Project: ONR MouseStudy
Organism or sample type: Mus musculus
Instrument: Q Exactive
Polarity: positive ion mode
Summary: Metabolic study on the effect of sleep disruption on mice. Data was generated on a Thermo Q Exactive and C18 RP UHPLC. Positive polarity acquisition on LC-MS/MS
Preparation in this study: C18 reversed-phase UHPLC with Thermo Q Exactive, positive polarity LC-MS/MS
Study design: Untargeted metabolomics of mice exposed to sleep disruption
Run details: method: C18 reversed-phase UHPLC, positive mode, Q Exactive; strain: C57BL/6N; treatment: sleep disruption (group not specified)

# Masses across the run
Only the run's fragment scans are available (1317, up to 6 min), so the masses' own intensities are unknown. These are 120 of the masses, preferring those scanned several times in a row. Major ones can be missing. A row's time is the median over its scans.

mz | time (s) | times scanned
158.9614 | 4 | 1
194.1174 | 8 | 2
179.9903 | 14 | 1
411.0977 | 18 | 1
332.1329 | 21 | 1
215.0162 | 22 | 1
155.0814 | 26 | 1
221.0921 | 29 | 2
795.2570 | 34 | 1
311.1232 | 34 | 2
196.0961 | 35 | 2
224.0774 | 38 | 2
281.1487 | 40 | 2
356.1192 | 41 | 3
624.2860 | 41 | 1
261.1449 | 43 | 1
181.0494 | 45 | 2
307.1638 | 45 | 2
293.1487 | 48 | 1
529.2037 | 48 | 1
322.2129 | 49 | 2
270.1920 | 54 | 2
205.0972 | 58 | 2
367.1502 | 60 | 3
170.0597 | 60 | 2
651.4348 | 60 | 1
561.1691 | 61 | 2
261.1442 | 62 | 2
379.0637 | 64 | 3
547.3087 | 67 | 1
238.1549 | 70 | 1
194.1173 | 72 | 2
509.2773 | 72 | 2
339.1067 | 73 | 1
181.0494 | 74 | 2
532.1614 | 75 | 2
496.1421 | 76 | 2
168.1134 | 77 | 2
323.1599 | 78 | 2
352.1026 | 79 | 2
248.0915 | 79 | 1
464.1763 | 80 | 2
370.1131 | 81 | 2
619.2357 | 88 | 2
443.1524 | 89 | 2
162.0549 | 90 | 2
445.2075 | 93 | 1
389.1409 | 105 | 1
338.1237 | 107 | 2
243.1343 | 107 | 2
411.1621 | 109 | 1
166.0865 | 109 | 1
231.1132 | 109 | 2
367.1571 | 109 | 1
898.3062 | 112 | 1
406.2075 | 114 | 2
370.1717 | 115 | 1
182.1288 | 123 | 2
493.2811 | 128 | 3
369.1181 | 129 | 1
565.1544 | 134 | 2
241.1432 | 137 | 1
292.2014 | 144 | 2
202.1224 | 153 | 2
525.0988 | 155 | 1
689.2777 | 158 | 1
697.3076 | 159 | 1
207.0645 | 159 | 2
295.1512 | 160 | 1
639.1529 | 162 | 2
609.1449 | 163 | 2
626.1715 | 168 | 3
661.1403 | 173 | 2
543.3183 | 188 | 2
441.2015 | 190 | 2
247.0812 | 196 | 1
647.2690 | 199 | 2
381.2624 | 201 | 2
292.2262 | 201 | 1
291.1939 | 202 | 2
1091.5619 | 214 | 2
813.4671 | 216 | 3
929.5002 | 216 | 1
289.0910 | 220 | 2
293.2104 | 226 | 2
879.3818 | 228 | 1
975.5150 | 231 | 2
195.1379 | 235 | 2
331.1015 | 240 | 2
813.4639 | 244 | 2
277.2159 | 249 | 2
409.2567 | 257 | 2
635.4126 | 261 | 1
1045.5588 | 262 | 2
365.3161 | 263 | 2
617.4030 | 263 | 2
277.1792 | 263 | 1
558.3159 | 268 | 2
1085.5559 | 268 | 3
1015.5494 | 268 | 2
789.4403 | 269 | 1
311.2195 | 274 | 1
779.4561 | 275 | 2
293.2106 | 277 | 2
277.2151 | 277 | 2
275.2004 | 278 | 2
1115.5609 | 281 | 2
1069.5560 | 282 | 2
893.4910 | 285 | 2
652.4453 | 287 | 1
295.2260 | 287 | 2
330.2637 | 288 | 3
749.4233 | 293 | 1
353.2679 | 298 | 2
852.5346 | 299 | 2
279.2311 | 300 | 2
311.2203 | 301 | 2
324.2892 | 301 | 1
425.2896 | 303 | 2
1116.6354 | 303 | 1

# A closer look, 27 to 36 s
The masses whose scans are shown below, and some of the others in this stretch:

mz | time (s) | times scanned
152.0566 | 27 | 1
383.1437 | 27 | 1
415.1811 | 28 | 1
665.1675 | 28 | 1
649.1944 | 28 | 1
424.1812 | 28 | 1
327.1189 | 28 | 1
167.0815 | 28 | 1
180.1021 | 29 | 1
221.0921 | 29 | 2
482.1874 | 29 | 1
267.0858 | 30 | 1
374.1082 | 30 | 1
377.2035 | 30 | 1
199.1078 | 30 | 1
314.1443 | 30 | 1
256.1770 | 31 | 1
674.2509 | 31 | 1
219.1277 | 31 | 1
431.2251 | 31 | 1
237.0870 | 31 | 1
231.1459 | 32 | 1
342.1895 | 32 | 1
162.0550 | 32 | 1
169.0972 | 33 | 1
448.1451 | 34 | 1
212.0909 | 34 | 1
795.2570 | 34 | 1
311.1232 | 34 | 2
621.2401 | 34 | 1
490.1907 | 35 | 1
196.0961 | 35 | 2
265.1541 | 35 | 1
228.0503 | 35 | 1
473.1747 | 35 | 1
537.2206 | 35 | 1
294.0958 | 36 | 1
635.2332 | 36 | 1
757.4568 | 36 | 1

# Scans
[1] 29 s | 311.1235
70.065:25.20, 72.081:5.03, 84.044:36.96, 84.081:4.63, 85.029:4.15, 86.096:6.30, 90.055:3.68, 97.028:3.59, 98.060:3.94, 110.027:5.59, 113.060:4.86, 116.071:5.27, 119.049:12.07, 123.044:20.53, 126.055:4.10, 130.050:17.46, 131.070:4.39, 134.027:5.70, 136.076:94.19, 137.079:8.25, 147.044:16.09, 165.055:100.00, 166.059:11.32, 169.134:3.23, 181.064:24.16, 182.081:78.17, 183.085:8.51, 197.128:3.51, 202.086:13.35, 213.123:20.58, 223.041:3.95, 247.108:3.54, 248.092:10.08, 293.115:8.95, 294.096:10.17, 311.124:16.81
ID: Level 3: C14H18N2O6 | [M+H]+ | Glutamyltyrosine or isomer | NC(CCC(O)=NC(Cc1ccc(O)cc1)C(=O)O)C(=O)O Ambiguous: alpha-Glutamyl-Tyrosine (NC(CCC(=O)O)C(=O)NC(Cc1ccc(O)cc1)C(=O)O) fits too.
Peak formulas, by exact mass: 311.124 = C14H19N2O6+ (precursor); 294.096 = C14H16NO6+; 248.092 = C13H14NO4+; 202.086 = C12H12NO2+; 182.081 = C9H12NO3+; 165.055 = C9H9O3+; 147.044 = C9H7O2+; 136.076 = C8H10NO+; 130.050 = C5H8NO3+; 123.044 = C7H7O2+; 119.049 = C8H7O+; 84.044 = C4H6NO+

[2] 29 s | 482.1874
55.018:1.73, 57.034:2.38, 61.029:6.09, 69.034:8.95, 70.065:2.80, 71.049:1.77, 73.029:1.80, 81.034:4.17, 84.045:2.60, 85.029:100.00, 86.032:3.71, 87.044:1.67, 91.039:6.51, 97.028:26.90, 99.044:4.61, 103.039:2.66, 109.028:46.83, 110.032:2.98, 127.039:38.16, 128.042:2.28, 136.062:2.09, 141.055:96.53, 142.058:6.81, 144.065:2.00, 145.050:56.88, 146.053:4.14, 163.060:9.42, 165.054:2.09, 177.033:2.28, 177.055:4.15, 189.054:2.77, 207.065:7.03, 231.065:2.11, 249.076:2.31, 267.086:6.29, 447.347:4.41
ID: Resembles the [M+NH4]+ spectrum of Orcinol gentiobioside (Cc1cc(O)cc(OC2OC(COC3OC(CO)C(O)C(O)C3O)C(O)C(O)C2O)c1, m/z 466.1919); the precursor differs by +O. Likely C19H28O13, observed as [M+NH4]+. Likely change: an extra oxygen (hydroxylated or oxidized form). The link is tentative.
Peak formulas, by exact mass: 249.076 = C13H13O5+; 207.065 = C11H11O4+; 165.054 = C9H9O3+; 163.060 = C6H11O5+; 145.050 = C6H9O4+; 141.055 = C7H9O3+; 127.039 = C6H7O3+; 109.028 = C6H5O2+; 97.028 = C5H5O2+; 85.029 = C4H5O2+; 81.034 = C5H5O+; 73.029 = C3H5O2+; 69.034 = C4H5O+; 61.029 = C2H5O2+; 57.034 = C3H5O+

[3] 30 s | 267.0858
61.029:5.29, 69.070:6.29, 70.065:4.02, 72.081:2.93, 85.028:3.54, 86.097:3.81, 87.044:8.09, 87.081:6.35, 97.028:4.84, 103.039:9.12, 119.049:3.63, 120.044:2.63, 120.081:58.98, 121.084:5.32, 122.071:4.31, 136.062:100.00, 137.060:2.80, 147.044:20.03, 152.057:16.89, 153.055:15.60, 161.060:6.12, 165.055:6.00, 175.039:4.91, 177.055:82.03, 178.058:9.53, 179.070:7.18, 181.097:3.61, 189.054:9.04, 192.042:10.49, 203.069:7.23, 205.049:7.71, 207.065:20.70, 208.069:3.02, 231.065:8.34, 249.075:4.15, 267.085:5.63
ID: Losses from the precursor: C2H4O2 to 207.065. Small ions: 120.081 C8H10N+, 103.039 C4H7O3+, 87.044 C4H7O2+, 69.070 C5H9+, 61.029 C2H5O2+. Possible markers: 120.081 (phenylalanine immonium).

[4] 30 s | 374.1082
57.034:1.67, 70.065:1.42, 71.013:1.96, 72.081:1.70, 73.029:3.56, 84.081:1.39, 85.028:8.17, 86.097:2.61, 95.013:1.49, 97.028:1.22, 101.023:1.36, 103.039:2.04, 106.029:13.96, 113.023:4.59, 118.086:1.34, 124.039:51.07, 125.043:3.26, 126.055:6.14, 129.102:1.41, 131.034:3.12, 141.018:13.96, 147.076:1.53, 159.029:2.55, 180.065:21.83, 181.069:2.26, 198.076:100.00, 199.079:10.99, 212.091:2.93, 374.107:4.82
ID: Ion C15H20NO10+, likely [M+H]+ of C15H19NO10; structure open. Likely class: Organooxygen compounds.
Peak formulas, by exact mass: 374.107 = C15H20NO10+ (precursor); 198.076 = C9H12NO4+; 180.065 = C9H10NO3+; 141.018 = C6H5O4+; 126.055 = C6H8NO2+; 124.039 = C6H6NO2+; 113.023 = C5H5O3+; 106.029 = C6H4NO+; 85.028 = C4H5O2+
Ranked candidates for C15H19NO10 [M+H]+: O=C(OCC(O)COC1OC(C(=O)O)C(O)C(O)C1O)c1cccnc1 (in silico): 0.15; O=C(OCC(CO)OC1OC(C(=O)O)C(O)C(O)C1O)c1cccnc1 (in silico): 0.06; other: 0.79

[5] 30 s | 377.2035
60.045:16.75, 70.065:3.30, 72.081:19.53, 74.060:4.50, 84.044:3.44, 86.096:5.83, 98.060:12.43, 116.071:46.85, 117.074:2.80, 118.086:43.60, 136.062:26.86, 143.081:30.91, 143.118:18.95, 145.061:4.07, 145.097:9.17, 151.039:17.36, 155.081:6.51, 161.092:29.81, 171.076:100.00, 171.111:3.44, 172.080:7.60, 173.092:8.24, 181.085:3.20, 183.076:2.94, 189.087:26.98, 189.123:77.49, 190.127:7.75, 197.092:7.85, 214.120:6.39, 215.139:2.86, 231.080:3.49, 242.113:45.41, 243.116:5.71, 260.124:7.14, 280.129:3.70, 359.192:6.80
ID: Ion C15H29N4O7+, likely [M+H]+ of C15H28N4O7; structure open.
Peak formulas, by exact mass: 359.192 = C15H27N4O6+; 260.124 = C10H18N3O5+; 242.113 = C10H16N3O4+; 197.092 = C9H13N2O3+; 189.123 = C8H17N2O3+; 189.087 = C7H13N2O4+; 173.092 = C7H13N2O3+; 171.076 = C7H11N2O3+; 161.092 = C6H13N2O3+; 155.081 = C7H11N2O2+; 151.039 = C8H7O3+; 145.097 = C6H13N2O2+; 145.061 = C5H9N2O3+; 143.118 = C7H15N2O+; 143.081 = C6H11N2O2+; 118.086 = C5H12NO2+; 116.071 = C5H10NO2+; 98.060 = C5H8NO+; 86.096 = C5H12N+; 74.060 = C3H8NO+; 72.081 = C4H10N+; 60.045 = C2H6NO+
Ranked candidates for C15H28N4O7 [M+H]+: CC(NC(=O)C(NC(=O)C(N)CO)C(C)O)C(=O)NC(C(=O)O)C(C)C (in silico): 0.20; other: 0.80

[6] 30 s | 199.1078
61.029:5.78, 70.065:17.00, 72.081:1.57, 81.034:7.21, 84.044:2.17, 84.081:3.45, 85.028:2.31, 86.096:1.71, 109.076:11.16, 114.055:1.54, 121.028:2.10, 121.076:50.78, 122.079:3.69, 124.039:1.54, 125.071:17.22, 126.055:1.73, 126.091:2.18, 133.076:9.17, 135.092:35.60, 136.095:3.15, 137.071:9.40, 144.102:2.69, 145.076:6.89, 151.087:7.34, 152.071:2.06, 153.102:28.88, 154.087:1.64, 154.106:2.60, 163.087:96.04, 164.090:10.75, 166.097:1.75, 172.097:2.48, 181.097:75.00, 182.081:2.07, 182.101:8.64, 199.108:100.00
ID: The ion is C9H15N2O3+. Likely class: Diazines.
Peak formulas, by exact mass: 199.108 = C9H15N2O3+ (precursor); 181.097 = C9H13N2O2+; 163.087 = C9H11N2O+; 153.102 = C8H13N2O+; 151.087 = C8H11N2O+; 145.076 = C9H9N2+; 137.071 = C7H9N2O+; 135.092 = C8H11N2+; 133.076 = C8H9N2+; 125.071 = C6H9N2O+; 121.076 = C7H9N2+; 109.076 = C6H9N2+; 81.034 = C5H5O+; 70.065 = C4H8N+; 61.029 = C2H5O2+

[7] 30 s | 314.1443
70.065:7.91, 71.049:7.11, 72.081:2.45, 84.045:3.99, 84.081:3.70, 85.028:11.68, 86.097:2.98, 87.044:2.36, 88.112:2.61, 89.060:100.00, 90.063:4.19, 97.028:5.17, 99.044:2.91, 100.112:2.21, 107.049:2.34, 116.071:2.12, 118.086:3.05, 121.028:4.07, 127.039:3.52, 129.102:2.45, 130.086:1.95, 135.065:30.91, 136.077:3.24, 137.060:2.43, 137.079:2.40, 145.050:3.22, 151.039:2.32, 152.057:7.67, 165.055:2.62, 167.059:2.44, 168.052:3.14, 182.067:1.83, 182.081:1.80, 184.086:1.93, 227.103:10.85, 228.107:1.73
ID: Ion C11H24NO9+, likely [M+NH4]+ of C11H20O9; structure open.
Peak formulas, by exact mass: 135.065 = C5H11O4+; 121.028 = C7H5O2+; 97.028 = C5H5O2+; 89.060 = C4H9O2+; 85.028 = C4H5O2+; 71.049 = C4H7O+

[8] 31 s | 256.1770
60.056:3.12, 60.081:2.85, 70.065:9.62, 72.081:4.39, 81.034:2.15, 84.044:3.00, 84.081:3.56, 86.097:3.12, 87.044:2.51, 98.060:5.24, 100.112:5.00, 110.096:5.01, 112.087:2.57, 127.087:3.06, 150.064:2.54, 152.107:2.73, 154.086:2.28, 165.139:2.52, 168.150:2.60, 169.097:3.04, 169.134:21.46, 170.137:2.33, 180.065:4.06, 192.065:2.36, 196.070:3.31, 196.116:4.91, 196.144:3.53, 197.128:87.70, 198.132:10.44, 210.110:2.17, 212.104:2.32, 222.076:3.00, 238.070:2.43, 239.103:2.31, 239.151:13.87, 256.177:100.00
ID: Ion C11H22N5O2+, likely [M+H]+ of C11H21N5O2; structure open.
Peak formulas, by exact mass: 256.177 = C11H22N5O2+ (precursor); 239.151 = C11H19N4O2+; 197.128 = C10H17N2O2+; 196.144 = C10H18N3O+; 169.134 = C9H17N2O+; 110.096 = C7H12N+; 100.112 = C6H14N+; 98.060 = C5H8NO+; 84.081 = C5H10N+; 72.081 = C4H10N+; 70.065 = C4H8N+
Ranked candidates for C11H21N5O2 [M+H]+: CC(C)C1NC(=O)C(CCCNC(=N)N)NC1=O (in silico): 0.18; other: 0.82

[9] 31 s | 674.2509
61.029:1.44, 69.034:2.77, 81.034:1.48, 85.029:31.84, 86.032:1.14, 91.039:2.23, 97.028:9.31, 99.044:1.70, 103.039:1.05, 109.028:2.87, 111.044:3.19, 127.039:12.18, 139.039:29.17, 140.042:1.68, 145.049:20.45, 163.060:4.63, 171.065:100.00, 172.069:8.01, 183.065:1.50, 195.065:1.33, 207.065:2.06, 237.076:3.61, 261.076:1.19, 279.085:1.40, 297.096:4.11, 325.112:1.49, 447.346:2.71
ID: Ion C26H44NO19+, likely [M+NH4]+ of C26H40O19; structure open.
Peak formulas, by exact mass: 297.096 = C14H17O7+; 171.065 = C8H11O4+; 163.060 = C6H11O5+; 145.049 = C6H9O4+; 139.039 = C7H7O3+; 127.039 = C6H7O3+; 97.028 = C5H5O2+; 85.029 = C4H5O2+

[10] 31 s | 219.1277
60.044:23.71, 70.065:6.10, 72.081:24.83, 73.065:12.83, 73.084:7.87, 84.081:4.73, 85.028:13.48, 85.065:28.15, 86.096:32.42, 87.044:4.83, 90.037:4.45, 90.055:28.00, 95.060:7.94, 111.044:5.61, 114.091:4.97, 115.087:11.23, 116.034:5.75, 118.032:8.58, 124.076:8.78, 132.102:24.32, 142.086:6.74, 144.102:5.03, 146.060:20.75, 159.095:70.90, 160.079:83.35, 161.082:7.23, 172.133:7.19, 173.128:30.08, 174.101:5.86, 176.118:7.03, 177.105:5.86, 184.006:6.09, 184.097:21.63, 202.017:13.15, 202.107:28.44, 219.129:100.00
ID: Ion formula probably C8H19N4OS+. The call may need more than this one scan.
Peak formulas, by exact mass: 219.129 = C8H19N4OS+ (precursor); 177.105 = C7H17N2OS+; 160.079 = C7H14NOS+; 159.095 = C7H15N2S+; 124.076 = C7H10NO+; 118.032 = C4H8NOS+; 115.087 = C5H11N2O+; 114.091 = C6H12NO+; 95.060 = C5H7N2+; 90.037 = C3H8NS+; 86.096 = C5H12N+; 85.065 = C5H9O+; 84.081 = C5H10N+; 73.065 = C4H9O+; 72.081 = C4H10N+; 70.065 = C4H8N+; 60.044 = C2H6NO+

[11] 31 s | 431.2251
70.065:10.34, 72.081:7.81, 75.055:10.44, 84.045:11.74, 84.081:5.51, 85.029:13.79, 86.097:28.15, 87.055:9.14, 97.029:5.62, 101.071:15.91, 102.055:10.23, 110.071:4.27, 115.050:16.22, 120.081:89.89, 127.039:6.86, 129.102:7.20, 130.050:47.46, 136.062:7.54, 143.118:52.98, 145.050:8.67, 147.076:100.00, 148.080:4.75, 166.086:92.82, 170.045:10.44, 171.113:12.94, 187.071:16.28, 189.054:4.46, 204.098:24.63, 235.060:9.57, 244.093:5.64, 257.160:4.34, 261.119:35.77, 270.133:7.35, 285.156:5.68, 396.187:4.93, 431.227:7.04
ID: Ion C17H31N6O7+, likely [M+H]+ of C17H30N6O7; structure open. Likely class: Polypeptides. This scan alone may not settle the call.
Peak formulas, by exact mass: 431.227 = C17H31N6O7+ (precursor); 396.187 = C17H26N5O6+; 285.156 = C12H21N4O4+; 261.119 = C9H17N4O5+; 257.160 = C11H21N4O3+; 244.093 = C9H14N3O5+; 204.098 = C7H14N3O4+; 189.054 = C11H9O3+; 187.071 = C7H11N2O4+; 171.113 = C8H15N2O2+; 170.045 = C7H8NO4+; 166.086 = C9H12NO2+; 147.076 = C5H11N2O3+; 145.050 = C6H9O4+; 143.118 = C7H15N2O+; 136.062 = C5H6N5+; 130.050 = C5H8NO3+; 129.102 = C6H13N2O+; 127.039 = C6H7O3+; 120.081 = C8H10N+; 115.050 = C4H7N2O2+; 110.071 = C5H8N3+; 102.055 = C4H8NO2+; 101.071 = C4H9N2O+; 97.029 = C5H5O2+; 87.055 = C3H7N2O+; 86.097 = C5H12N+; 85.029 = C4H5O2+; 84.081 = C5H10N+; 84.045 = C4H6NO+; 75.055 = C2H7N2O+; 72.081 = C4H10N+; 70.065 = C4H8N+
Ranked candidates for C17H30N6O7 [M+H]+: CC(C)CC(NC(=O)C(N)CC(N)=O)C(=O)NC(CCC(N)=O)C(=O)NCC(=O)O: 0.07; CCC(C)C(NC(=O)C(N)CC(N)=O)C(=O)NC(CCC(N)=O)C(=O)NCC(=O)O (in silico): 0.04; other: 0.89

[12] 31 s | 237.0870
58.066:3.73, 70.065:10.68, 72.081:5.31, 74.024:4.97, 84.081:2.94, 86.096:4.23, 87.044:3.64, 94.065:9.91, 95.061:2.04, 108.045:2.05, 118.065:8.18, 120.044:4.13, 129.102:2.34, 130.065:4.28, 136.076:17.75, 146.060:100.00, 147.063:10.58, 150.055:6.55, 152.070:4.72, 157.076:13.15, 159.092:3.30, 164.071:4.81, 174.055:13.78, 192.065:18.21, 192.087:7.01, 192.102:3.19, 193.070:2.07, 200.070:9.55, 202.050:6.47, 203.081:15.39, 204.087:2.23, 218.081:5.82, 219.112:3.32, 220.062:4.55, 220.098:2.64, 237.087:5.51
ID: Ion C11H13N2O4+, likely [M+H]+ of C11H12N2O4; structure open.
Peak formulas, by exact mass: 237.087 = C11H13N2O4+ (precursor); 220.062 = C11H10NO4+; 202.050 = C11H8NO3+; 192.065 = C10H10NO3+; 174.055 = C10H8NO2+; 164.071 = C9H10NO2+; 157.076 = C10H9N2+; 152.070 = C8H10NO2+; 150.055 = C8H8NO2+; 146.060 = C9H8NO+; 136.076 = C8H10NO+; 130.065 = C9H8N+; 120.044 = C7H6NO+; 118.065 = C8H8N+; 94.065 = C6H8N+; 74.024 = C2H4NO2+; 70.065 = C4H8N+
Ranked candidates for C11H12N2O4 [M+H]+: Formylkynurenine, NC(CC(=O)c1ccccc1NC=O)C(=O)O: 0.25; other: 0.75

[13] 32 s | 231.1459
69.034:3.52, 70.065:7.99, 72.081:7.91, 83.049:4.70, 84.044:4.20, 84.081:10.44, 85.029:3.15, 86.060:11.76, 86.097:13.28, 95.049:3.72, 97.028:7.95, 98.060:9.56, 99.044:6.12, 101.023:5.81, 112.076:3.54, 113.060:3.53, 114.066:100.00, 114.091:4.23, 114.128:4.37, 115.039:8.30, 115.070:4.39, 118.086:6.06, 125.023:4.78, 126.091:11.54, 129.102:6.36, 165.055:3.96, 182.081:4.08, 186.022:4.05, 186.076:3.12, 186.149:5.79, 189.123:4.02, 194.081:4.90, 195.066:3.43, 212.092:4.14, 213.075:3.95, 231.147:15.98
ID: Ion C9H19N4O3+, likely [M+H]+ of C9H18N4O3; structure open. This scan alone may not settle the call.
Peak formulas, by exact mass: 231.147 = C9H19N4O3+ (precursor); 189.123 = C8H17N2O3+; 129.102 = C6H13N2O+; 126.091 = C7H12NO+; 125.023 = C6H5O3+; 118.086 = C5H12NO2+; 115.039 = C5H7O3+; 114.128 = C7H16N+; 114.091 = C6H12NO+; 114.066 = C4H8N3O+; 101.023 = C4H5O3+; 99.044 = C5H7O2+; 98.060 = C5H8NO+; 97.028 = C5H5O2+; 86.097 = C5H12N+; 86.060 = C4H8NO+; 84.081 = C5H10N+; 84.044 = C4H6NO+; 83.049 = C5H7O+; 72.081 = C4H10N+; 70.065 = C4H8N+

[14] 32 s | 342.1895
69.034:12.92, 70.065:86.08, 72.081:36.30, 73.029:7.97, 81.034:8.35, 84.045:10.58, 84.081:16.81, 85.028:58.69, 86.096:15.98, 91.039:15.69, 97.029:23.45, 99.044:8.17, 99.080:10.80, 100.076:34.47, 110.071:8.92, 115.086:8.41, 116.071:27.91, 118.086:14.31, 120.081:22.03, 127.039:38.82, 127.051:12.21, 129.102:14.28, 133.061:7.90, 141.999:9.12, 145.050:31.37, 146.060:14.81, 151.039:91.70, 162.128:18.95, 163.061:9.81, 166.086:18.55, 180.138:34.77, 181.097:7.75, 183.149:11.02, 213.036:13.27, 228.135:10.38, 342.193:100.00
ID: Tentative formulas, best first: C17H28NO6+ 0.30. Losses from the precursor: C6H10O5 to 180.138, C6H12O6 to 162.128. Small ions: 162.128 C11H16N+, 127.039 C6H7O3+, 120.081 C8H10N+, 118.086 C5H12NO2+, 116.071 C5H10NO2+, 115.086 C5H11N2O+, 91.039 C3H7O3+, 86.096 C5H12N+, 85.028 C4H5O2+, 84.081 C5H10N+, 84.045 C4H6NO+, 73.029 C3H5O2+, 72.081 C4H10N+, 70.065 C4H8N+, 69.034 C4H5O+. Possible markers: 120.081 (phenylalanine immonium), 86.096 (leucine or isoleucine immonium), 84.081 (lysine or pipecolate immonium).

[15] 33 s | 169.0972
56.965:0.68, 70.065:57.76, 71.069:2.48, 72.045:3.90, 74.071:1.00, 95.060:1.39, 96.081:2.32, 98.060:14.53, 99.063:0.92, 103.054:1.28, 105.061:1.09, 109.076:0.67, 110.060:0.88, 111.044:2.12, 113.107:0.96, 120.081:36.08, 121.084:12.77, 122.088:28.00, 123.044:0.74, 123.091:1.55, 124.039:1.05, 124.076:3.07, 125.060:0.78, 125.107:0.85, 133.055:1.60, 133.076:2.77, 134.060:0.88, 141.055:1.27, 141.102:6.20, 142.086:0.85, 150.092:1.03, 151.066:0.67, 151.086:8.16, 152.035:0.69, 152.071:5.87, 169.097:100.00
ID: Ion C8H13N2O2+, likely [M+H]+ of C8H12N2O2; structure open.
Peak formulas, by exact mass: 169.097 = C8H13N2O2+ (precursor); 152.071 = C8H10NO2+; 151.086 = C8H11N2O+; 141.102 = C7H13N2O+; 133.076 = C8H9N2+; 124.076 = C7H10NO+; 98.060 = C5H8NO+; 96.081 = C6H10N+; 72.045 = C3H6NO+; 70.065 = C4H8N+
Ranked candidates for C8H12N2O2 [M+H]+: Cyclo(-Ala-Pro), CC1N=C(O)C2CCCN2C1=O: 0.48; other: 0.52

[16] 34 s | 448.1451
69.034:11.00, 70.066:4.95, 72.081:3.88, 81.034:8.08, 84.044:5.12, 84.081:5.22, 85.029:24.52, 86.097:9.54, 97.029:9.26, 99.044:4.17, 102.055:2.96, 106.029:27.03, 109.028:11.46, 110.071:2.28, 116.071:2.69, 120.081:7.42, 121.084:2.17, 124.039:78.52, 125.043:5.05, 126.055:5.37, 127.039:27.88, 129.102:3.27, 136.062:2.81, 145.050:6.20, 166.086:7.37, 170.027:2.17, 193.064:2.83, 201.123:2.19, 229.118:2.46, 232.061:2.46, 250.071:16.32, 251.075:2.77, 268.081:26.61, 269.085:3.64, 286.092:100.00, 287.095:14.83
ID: Ion C18H26NO12+, likely [M+H]+ of C18H25NO12; structure open.
Peak formulas, by exact mass: 286.092 = C12H16NO7+; 268.081 = C12H14NO6+; 250.071 = C12H12NO5+; 166.086 = C9H12NO2+; 145.050 = C6H9O4+; 127.039 = C6H7O3+; 126.055 = C6H8NO2+; 124.039 = C6H6NO2+; 120.081 = C8H10N+; 109.028 = C6H5O2+; 106.029 = C6H4NO+; 99.044 = C5H7O2+; 97.029 = C5H5O2+; 86.097 = C5H12N+; 85.029 = C4H5O2+; 84.081 = C5H10N+; 84.044 = C4H6NO+; 81.034 = C5H5O+; 70.066 = C4H8N+; 69.034 = C4H5O+
Ranked candidates for C18H25NO12 [M+H]+: O=C(OCC1OC(OC2(CO)OC(CO)C(O)C2O)C(O)C(O)C1O)c1cccnc1 (in silico): 0.16; O=C(OCC1OC(OC2OC(CO)C(O)C(O)C2O)C(O)C(O)C1O)c1cccnc1 (in silico): 0.05; other: 0.79

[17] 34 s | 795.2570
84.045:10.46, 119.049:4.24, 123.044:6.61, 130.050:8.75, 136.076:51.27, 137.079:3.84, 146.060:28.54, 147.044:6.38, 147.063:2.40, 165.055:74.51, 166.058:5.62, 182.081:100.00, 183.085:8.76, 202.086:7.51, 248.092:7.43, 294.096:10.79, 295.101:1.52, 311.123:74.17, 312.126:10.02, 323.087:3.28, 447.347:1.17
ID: Small ions: 130.050 C5H8NO3+, 84.045 C4H6NO+.

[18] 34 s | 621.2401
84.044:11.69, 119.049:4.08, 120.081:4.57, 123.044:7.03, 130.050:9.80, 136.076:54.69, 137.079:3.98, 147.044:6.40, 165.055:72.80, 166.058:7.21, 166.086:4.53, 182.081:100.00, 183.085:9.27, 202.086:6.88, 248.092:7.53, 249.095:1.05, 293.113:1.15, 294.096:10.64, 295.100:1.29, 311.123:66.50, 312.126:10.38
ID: Elutes with scan 1, and the two masses fit one molecule, C14H18N2O6, as [M+H]+ there and [2M+H]+ here. The ion is then C28H37N4O12+.
Peak formulas, by exact mass: 311.123 = C14H19N2O6+; 294.096 = C14H16NO6+; 248.092 = C13H14NO4+; 202.086 = C12H12NO2+; 182.081 = C9H12NO3+; 166.086 = C9H12NO2+; 165.055 = C9H9O3+; 147.044 = C9H7O2+; 136.076 = C8H10NO+; 130.050 = C5H8NO3+; 123.044 = C7H7O2+; 120.081 = C8H10N+; 119.049 = C8H7O+; 84.044 = C4H6NO+

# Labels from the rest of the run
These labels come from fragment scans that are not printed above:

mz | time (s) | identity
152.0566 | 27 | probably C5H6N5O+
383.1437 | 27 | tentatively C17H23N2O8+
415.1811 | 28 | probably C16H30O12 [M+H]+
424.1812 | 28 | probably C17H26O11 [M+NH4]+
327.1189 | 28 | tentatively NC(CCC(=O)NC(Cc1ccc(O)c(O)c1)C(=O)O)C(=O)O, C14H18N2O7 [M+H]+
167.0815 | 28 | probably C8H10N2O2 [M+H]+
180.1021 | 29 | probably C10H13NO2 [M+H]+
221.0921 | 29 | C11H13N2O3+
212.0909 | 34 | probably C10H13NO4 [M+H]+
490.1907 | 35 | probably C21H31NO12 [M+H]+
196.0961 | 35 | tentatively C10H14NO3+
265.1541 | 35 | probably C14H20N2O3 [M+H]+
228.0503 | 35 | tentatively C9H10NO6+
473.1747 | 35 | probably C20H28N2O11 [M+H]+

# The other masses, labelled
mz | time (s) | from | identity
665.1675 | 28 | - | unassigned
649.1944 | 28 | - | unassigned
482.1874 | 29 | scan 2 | probably C19H28O13 [M+NH4]+
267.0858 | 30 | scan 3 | unassigned
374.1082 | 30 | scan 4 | probably C15H19NO10 [M+H]+
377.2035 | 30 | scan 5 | probably C15H28N4O7 [M+H]+
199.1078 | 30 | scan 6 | C9H15N2O3+
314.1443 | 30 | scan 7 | probably C11H20O9 [M+NH4]+
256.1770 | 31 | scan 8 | probably C11H21N5O2 [M+H]+
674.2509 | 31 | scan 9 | probably C26H40O19 [M+NH4]+
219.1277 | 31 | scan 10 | tentatively C8H19N4OS+
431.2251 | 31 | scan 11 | probably C17H30N6O7 [M+H]+
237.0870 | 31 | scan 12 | probably C11H12N2O4 [M+H]+
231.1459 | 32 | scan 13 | probably C9H18N4O3 [M+H]+
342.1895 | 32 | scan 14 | unassigned
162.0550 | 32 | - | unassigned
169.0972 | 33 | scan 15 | probably C8H12N2O2 [M+H]+
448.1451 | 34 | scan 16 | probably C18H25NO12 [M+H]+
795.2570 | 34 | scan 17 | unassigned
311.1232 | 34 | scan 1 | tentatively Glutamyltyrosine or an isomer, C14H18N2O6 [M+H]+
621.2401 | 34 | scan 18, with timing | probably [2M+H]+ of the molecule that gives 311.1232 (tentatively Glutamyltyrosine or an isomer)
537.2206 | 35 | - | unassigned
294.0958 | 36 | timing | probably [M+H-NH3]+ of the molecule that gives 311.1232 (tentatively Glutamyltyrosine or an isomer)
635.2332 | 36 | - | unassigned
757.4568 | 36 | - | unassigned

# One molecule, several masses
- At 34 s, 3 masses probably come from one molecule, tentatively Glutamyltyrosine or an isomer (C14H18N2O6): 311.1232 [M+H]+, 621.2401 [2M+H]+ and 294.0958 [M+H-NH3]+.